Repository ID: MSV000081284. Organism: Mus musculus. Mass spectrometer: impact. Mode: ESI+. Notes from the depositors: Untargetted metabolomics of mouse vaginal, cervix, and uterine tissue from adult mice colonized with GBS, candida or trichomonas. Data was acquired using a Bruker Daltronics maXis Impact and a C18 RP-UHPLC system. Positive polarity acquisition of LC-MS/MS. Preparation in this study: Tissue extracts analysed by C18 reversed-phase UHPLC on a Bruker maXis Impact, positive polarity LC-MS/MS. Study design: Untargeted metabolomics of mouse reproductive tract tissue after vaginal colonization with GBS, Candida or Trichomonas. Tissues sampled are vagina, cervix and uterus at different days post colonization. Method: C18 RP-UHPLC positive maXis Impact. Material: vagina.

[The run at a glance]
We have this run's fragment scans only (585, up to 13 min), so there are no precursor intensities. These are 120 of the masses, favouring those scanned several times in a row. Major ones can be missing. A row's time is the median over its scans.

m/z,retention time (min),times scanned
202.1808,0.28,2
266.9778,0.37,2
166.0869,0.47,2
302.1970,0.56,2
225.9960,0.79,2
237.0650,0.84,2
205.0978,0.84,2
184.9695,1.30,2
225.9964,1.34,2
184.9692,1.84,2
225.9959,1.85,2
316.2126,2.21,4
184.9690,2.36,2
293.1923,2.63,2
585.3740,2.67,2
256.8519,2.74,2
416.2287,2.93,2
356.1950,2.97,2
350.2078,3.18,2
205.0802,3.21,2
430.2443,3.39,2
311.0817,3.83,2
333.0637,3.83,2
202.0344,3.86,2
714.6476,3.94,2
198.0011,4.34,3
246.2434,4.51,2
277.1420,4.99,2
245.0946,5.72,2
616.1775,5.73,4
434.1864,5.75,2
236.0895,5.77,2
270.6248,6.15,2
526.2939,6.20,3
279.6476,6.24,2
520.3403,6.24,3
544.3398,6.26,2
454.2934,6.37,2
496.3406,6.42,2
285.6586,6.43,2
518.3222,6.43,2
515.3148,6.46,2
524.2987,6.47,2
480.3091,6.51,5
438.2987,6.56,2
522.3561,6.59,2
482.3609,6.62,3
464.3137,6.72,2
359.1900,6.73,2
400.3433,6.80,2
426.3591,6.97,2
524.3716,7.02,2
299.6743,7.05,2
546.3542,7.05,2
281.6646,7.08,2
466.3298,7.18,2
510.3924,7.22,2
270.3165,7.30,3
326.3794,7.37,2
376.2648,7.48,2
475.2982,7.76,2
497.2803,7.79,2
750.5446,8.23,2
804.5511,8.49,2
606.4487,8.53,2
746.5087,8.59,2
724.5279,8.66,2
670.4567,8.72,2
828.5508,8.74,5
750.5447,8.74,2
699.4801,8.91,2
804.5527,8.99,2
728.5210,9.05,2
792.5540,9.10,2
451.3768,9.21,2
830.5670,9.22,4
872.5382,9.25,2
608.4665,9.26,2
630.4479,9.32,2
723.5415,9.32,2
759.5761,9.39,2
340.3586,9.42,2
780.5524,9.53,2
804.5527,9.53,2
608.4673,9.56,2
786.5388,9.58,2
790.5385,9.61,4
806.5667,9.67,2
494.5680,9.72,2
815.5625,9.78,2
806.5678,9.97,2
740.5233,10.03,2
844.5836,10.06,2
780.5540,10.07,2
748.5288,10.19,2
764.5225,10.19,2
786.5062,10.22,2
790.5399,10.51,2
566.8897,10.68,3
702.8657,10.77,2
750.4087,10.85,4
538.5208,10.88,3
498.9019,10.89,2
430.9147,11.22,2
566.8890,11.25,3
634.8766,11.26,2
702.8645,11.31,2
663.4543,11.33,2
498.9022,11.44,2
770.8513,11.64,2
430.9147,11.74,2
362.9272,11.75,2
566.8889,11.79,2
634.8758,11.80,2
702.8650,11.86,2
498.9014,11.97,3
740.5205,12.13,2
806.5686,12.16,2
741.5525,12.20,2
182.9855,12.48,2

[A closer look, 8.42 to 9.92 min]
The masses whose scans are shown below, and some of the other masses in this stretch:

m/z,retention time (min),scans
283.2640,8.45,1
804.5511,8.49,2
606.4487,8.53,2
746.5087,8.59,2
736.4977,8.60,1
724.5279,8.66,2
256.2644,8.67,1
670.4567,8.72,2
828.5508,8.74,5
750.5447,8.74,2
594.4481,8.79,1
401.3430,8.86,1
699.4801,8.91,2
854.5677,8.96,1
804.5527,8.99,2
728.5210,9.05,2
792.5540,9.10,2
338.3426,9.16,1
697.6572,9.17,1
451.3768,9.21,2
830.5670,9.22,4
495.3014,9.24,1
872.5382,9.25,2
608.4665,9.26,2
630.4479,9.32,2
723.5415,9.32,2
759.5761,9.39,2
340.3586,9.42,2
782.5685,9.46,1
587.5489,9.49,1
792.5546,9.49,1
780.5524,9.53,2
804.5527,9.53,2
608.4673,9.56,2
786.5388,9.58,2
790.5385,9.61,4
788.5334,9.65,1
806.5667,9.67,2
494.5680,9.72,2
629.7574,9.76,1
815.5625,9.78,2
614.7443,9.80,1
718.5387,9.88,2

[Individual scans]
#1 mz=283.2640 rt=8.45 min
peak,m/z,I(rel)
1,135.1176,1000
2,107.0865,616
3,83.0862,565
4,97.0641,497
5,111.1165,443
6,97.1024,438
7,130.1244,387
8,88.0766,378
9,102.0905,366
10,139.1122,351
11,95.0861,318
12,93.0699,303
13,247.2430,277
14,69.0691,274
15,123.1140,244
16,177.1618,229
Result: Composition C18H35O2+; not identified further.
Peak assignments: 247.2430: C18H31+ | 139.1122: C9H15O+ | 135.1176: C10H15+ | 111.1165: C8H15+ | 107.0865: C8H11+ | 97.1024: C7H13+ | 97.0641: C6H9O+ | 95.0861: C7H11+ | 93.0699: C7H9+ | 83.0862: C6H11+ | 69.0691: C5H9+

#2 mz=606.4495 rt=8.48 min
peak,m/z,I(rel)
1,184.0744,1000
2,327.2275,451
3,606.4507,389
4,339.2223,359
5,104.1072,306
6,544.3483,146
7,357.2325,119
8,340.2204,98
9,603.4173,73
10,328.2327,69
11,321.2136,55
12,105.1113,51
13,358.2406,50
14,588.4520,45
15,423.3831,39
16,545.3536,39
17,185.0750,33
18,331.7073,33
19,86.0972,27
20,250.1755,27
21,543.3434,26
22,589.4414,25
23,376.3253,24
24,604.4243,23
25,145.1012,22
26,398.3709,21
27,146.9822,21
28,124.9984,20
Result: Tentatively the lipid LPC 24:1 (C32H64NO7P, [M+H]+). A better scan would help confirm this.
Peak assignments: 606.4507: C32H65NO7P+ precursor | 184.0744: C5H15NO4P+ | 104.1072: C5H14NO+

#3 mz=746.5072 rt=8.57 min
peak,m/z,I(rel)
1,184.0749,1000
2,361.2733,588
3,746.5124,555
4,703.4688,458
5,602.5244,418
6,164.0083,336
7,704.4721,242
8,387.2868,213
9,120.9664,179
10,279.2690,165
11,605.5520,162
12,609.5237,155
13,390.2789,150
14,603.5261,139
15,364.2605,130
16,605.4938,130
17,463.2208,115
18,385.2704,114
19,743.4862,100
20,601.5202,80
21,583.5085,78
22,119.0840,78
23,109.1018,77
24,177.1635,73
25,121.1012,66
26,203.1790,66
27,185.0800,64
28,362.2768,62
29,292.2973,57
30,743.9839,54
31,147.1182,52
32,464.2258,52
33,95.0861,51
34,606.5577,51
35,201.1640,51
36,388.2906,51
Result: Tentative composition C41H74NNaO7P+.
Peak assignments: 746.5124: C41H74NNaO7P+ precursor | 703.4688: C39H69NaO7P+ | 609.5237: C39H70NaO3+ | 387.2868: C23H40NaO3+ | 364.2605: C23H35NNaO+ | 292.2973: C18H39NNa+ | 279.2690: C19H35O+ | 201.1640: C15H21+ | 177.1635: C13H21+ | 164.0083: C2H8NNaO4P+ | 147.1182: C11H15+ | 121.1012: C9H13+ | 109.1018: C8H13+ | 95.0861: C7H11+

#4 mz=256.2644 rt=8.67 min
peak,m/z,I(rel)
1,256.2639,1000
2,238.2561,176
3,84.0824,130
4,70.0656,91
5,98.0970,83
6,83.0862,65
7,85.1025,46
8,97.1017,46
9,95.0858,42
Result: C16H34NO+; most likely C16H33NO as [M+H]+. No structure assigned.

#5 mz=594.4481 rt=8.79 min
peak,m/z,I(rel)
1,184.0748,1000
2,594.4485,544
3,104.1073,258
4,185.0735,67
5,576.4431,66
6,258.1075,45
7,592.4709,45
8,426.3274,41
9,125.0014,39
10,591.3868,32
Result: lysophosphatidylcholine; LPC 23:0; C31H64NO7P; [M+H]+.
Peak assignments: 594.4485: C31H65NO7P+ precursor | 184.0748: C5H15NO4P+ | 104.1073: C5H14NO+

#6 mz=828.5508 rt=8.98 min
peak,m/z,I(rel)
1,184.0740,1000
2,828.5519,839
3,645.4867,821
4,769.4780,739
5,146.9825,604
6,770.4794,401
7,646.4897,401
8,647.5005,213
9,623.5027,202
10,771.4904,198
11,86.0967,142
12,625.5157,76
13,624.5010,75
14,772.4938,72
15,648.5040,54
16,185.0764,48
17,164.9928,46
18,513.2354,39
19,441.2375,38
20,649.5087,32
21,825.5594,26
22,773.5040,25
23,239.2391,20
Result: Tentative composition C46H80NNaO8P+.
Peak assignments: 828.5519: C46H80NNaO8P+ precursor | 769.4780: C43H71NaO8P+ | 624.5010: C40H66NO4+ | 164.9928: C2H7NaO5P+ | 146.9825: C2H5NaO4P+ | 86.0967: C5H12N+

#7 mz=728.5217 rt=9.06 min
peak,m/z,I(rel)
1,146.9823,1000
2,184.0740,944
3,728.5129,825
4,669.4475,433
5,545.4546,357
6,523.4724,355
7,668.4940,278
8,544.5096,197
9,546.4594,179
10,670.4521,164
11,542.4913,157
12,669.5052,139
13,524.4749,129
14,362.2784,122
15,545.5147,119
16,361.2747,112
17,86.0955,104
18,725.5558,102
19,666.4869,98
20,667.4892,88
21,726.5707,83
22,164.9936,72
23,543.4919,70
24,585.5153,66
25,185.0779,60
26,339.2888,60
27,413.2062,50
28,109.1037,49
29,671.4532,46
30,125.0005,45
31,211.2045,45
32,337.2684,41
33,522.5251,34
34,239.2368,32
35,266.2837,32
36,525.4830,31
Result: Losses from the precursor: C3H9N to 669.4475. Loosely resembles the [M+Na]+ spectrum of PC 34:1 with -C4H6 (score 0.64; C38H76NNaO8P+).

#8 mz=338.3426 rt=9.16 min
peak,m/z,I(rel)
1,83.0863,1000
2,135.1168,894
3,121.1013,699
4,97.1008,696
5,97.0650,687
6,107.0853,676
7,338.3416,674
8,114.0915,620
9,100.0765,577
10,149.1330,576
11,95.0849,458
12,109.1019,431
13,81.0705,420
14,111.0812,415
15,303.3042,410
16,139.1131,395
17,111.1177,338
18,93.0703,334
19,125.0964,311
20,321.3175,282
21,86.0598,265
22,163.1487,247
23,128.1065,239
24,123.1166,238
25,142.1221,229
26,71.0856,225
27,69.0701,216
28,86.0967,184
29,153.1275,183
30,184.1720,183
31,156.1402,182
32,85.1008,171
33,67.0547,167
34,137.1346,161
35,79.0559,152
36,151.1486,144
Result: C22H44NO+; most likely C22H43NO as [M+H]+. No structure assigned.
Peak assignments: 338.3416: C22H44NO+ precursor | 321.3175: C22H41O+ | 303.3042: C22H39+ | 163.1487: C12H19+ | 153.1275: C10H17O+ | 151.1486: C11H19+ | 149.1330: C11H17+ | 142.1221: C8H16NO+ | 139.1131: C9H15O+ | 135.1168: C10H15+ | 128.1065: C7H14NO+ | 125.0964: C8H13O+ | 123.1166: C9H15+ | 121.1013: C9H13+ | 114.0915: C6H12NO+ | 111.1177: C8H15+ | 111.0812: C7H11O+ | 109.1019: C8H13+ | 107.0853: C8H11+ | 100.0765: C5H10NO+ | 97.1008: C7H13+ | 97.0650: C6H9O+ | 95.0849: C7H11+ | 93.0703: C7H9+ | 86.0967: C5H12N+ | 86.0598: C4H8NO+ | 85.1008: C6H13+ | 83.0863: C6H11+ | 81.0705: C6H9+ | 71.0856: C5H11+ | 69.0701: C5H9+ | 67.0547: C5H7+

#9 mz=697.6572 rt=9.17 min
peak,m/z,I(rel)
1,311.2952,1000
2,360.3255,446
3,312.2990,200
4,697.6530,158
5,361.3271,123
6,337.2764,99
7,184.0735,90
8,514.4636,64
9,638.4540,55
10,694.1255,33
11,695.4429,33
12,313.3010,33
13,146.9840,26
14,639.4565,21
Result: Comes out with scan 8, and the two masses fit one molecule, C22H43NO, as [M+H]+ there and [2M+Na]+ here. That would make the ion C44H86N2NaO2+.
Peak assignments: 697.6530: C44H86N2NaO2+ precursor | 311.2952: C20H39O2+

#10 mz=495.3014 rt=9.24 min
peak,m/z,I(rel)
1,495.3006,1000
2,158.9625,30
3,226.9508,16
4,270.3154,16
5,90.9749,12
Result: Composition C29H45NaO3P+; not identified further. Another ion of the same compound would help confirm this.

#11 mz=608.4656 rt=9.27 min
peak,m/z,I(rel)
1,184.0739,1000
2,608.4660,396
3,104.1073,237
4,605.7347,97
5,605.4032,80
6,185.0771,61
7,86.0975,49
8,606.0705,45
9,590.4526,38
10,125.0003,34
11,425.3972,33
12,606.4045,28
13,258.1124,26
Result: lysophosphatidylcholine; LPC 24:0; C32H66NO7P; [M+H]+.
Peak assignments: 608.4660: C32H67NO7P+ precursor | 184.0739: C5H15NO4P+ | 104.1073: C5H14NO+ | 86.0975: C5H12N+

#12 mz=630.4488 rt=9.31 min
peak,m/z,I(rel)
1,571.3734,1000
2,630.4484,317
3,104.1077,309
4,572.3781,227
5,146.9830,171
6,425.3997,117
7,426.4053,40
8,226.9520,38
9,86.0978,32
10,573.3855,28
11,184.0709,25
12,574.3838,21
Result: Elutes with scan 11, and together they fit one molecule, C32H66NO7P, as [M+H]+ there and [M+Na]+ here. Probably LPC 24:0, C32H66NO7P, as [M+Na]+.
Peak assignments: 630.4484: C32H66NNaO7P+ precursor | 571.3734: C29H57NaO7P+ | 425.3997: C27H53O3+ | 146.9830: C2H5NaO4P+ | 104.1077: C5H14NO+

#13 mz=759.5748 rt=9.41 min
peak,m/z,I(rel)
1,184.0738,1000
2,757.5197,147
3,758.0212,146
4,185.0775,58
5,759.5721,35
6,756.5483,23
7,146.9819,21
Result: Tentatively the lipid PC 34:2 (C42H80NO8P, [M+H]+). The selected precursor is its M+1 isotope peak.

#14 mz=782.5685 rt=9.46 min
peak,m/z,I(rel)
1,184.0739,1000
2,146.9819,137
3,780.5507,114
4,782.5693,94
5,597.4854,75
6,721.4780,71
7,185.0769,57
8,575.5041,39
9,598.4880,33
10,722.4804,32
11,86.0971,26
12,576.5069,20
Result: Tentative composition C44H81NO8P+.
Peak assignments: 782.5693: C44H81NO8P+ precursor | 597.4854: C32H70O7P+ | 184.0739: C5H15NO4P+

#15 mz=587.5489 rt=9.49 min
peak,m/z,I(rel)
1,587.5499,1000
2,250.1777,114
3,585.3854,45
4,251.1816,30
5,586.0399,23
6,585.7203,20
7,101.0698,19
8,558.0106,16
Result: Likely inorganic or metal-containing ion. A better scan would help confirm this.

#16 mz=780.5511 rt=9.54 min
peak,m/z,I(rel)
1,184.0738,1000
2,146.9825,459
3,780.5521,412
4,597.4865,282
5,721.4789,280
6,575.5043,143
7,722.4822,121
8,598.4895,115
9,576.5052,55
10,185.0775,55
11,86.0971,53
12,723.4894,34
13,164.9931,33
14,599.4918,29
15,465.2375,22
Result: Tentative composition C42H80NNaO8P+.
Peak assignments: 780.5521: C42H80NNaO8P+ precursor | 721.4789: C39H71NaO8P+ | 146.9825: C2H5NaO4P+ | 86.0971: C5H12N+

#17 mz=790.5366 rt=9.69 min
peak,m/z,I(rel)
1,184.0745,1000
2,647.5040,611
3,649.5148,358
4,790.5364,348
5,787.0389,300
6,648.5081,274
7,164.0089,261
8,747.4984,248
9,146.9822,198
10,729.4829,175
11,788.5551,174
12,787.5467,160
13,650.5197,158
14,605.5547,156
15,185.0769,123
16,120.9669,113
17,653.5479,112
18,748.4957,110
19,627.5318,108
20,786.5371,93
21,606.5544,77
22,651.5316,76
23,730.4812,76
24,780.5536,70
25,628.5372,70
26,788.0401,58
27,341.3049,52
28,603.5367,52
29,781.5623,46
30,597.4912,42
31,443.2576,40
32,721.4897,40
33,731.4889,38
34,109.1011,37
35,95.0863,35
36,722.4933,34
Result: Tentative composition C45H77NO8P+. A better scan would help confirm this.
Peak assignments: 790.5364: C45H77NO8P+ precursor | 748.4957: C42H71NO8P+ | 747.4984: C43H72O8P+ | 730.4812: C42H69NO7P+ | 605.5547: C42H71NO+• | 603.5367: C39H71O4+ | 597.4912: C39H65O4+ | 341.3049: C21H41O3+ | 184.0745: C5H15NO4P+

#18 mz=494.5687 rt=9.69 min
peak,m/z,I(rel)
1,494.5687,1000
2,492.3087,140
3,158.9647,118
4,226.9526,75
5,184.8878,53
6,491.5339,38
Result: Likely inorganic or metal-containing ion.

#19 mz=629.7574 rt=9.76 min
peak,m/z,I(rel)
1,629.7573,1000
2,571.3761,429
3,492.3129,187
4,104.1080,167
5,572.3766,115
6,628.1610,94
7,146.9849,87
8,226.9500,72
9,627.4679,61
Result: Likely inorganic or metal-containing ion. A better scan would help confirm this.

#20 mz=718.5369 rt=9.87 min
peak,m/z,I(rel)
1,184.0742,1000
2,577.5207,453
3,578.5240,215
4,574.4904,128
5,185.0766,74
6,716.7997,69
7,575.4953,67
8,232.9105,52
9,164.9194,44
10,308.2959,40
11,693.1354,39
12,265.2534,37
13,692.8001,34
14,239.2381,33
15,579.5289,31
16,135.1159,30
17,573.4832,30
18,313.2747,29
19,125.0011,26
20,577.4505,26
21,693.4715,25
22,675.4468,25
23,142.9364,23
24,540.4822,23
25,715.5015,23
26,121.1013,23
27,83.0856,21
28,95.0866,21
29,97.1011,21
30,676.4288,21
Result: Composition C39H77NO8P+; not identified further. A better scan would help confirm this.
Peak assignments: 577.5207: C37H69O4+ | 184.0742: C5H15NO4P+

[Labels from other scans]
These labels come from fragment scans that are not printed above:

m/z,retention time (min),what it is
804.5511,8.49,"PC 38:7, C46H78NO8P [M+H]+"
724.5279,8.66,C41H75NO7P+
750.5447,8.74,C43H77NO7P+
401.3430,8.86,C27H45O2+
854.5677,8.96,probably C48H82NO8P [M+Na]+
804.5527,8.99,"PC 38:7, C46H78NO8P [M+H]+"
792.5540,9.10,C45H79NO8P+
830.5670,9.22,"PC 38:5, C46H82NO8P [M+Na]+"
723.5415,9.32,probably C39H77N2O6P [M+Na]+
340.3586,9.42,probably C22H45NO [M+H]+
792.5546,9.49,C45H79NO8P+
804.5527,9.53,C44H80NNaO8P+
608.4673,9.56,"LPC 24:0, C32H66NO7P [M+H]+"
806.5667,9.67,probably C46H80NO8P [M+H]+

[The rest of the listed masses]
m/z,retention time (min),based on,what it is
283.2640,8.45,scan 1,C18H35O2+
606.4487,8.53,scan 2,"tentatively LPC 24:1, C32H64NO7P [M+H]+"
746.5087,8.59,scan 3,tentatively C41H74NNaO7P+
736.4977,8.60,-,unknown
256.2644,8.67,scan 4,probably C16H33NO [M+H]+
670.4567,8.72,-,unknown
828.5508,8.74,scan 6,tentatively C46H80NNaO8P+
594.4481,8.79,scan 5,"LPC 23:0, C31H64NO7P [M+H]+"
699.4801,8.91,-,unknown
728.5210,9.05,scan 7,unknown
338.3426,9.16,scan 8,probably C22H43NO [M+H]+
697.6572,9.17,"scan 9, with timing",probably [2M+Na]+ of the molecule that gives 338.3426 (C22H43NO)
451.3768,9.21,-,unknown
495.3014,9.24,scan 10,probably C29H45NaO3P+
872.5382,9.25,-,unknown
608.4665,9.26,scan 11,"LPC 24:0, C32H66NO7P [M+H]+"
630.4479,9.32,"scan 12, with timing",probably [M+Na]+ of the molecule that gives 608.4665 (LPC 24:0)
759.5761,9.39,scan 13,perhaps an isotope peak of C42H81NO8P+
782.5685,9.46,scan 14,tentatively C44H81NO8P+
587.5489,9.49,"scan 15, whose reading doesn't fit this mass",unknown
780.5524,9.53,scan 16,tentatively C42H80NNaO8P+
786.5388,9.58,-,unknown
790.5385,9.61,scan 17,tentatively C45H77NO8P+
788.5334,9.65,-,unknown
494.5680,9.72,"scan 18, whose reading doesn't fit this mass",unknown
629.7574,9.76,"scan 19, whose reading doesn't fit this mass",unknown
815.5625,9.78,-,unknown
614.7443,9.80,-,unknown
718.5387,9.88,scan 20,probably C39H77NO8P+

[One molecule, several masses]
- At 9.16 min, 2 masses probably come from one molecule, C22H43NO: 338.3426 [M+H]+ and 697.6572 [2M+Na]+.
- At 9.26 min, 2 masses probably come from one molecule, LPC 24:0 (C32H66NO7P): 608.4665 [M+H]+ and 630.4479 [M+Na]+.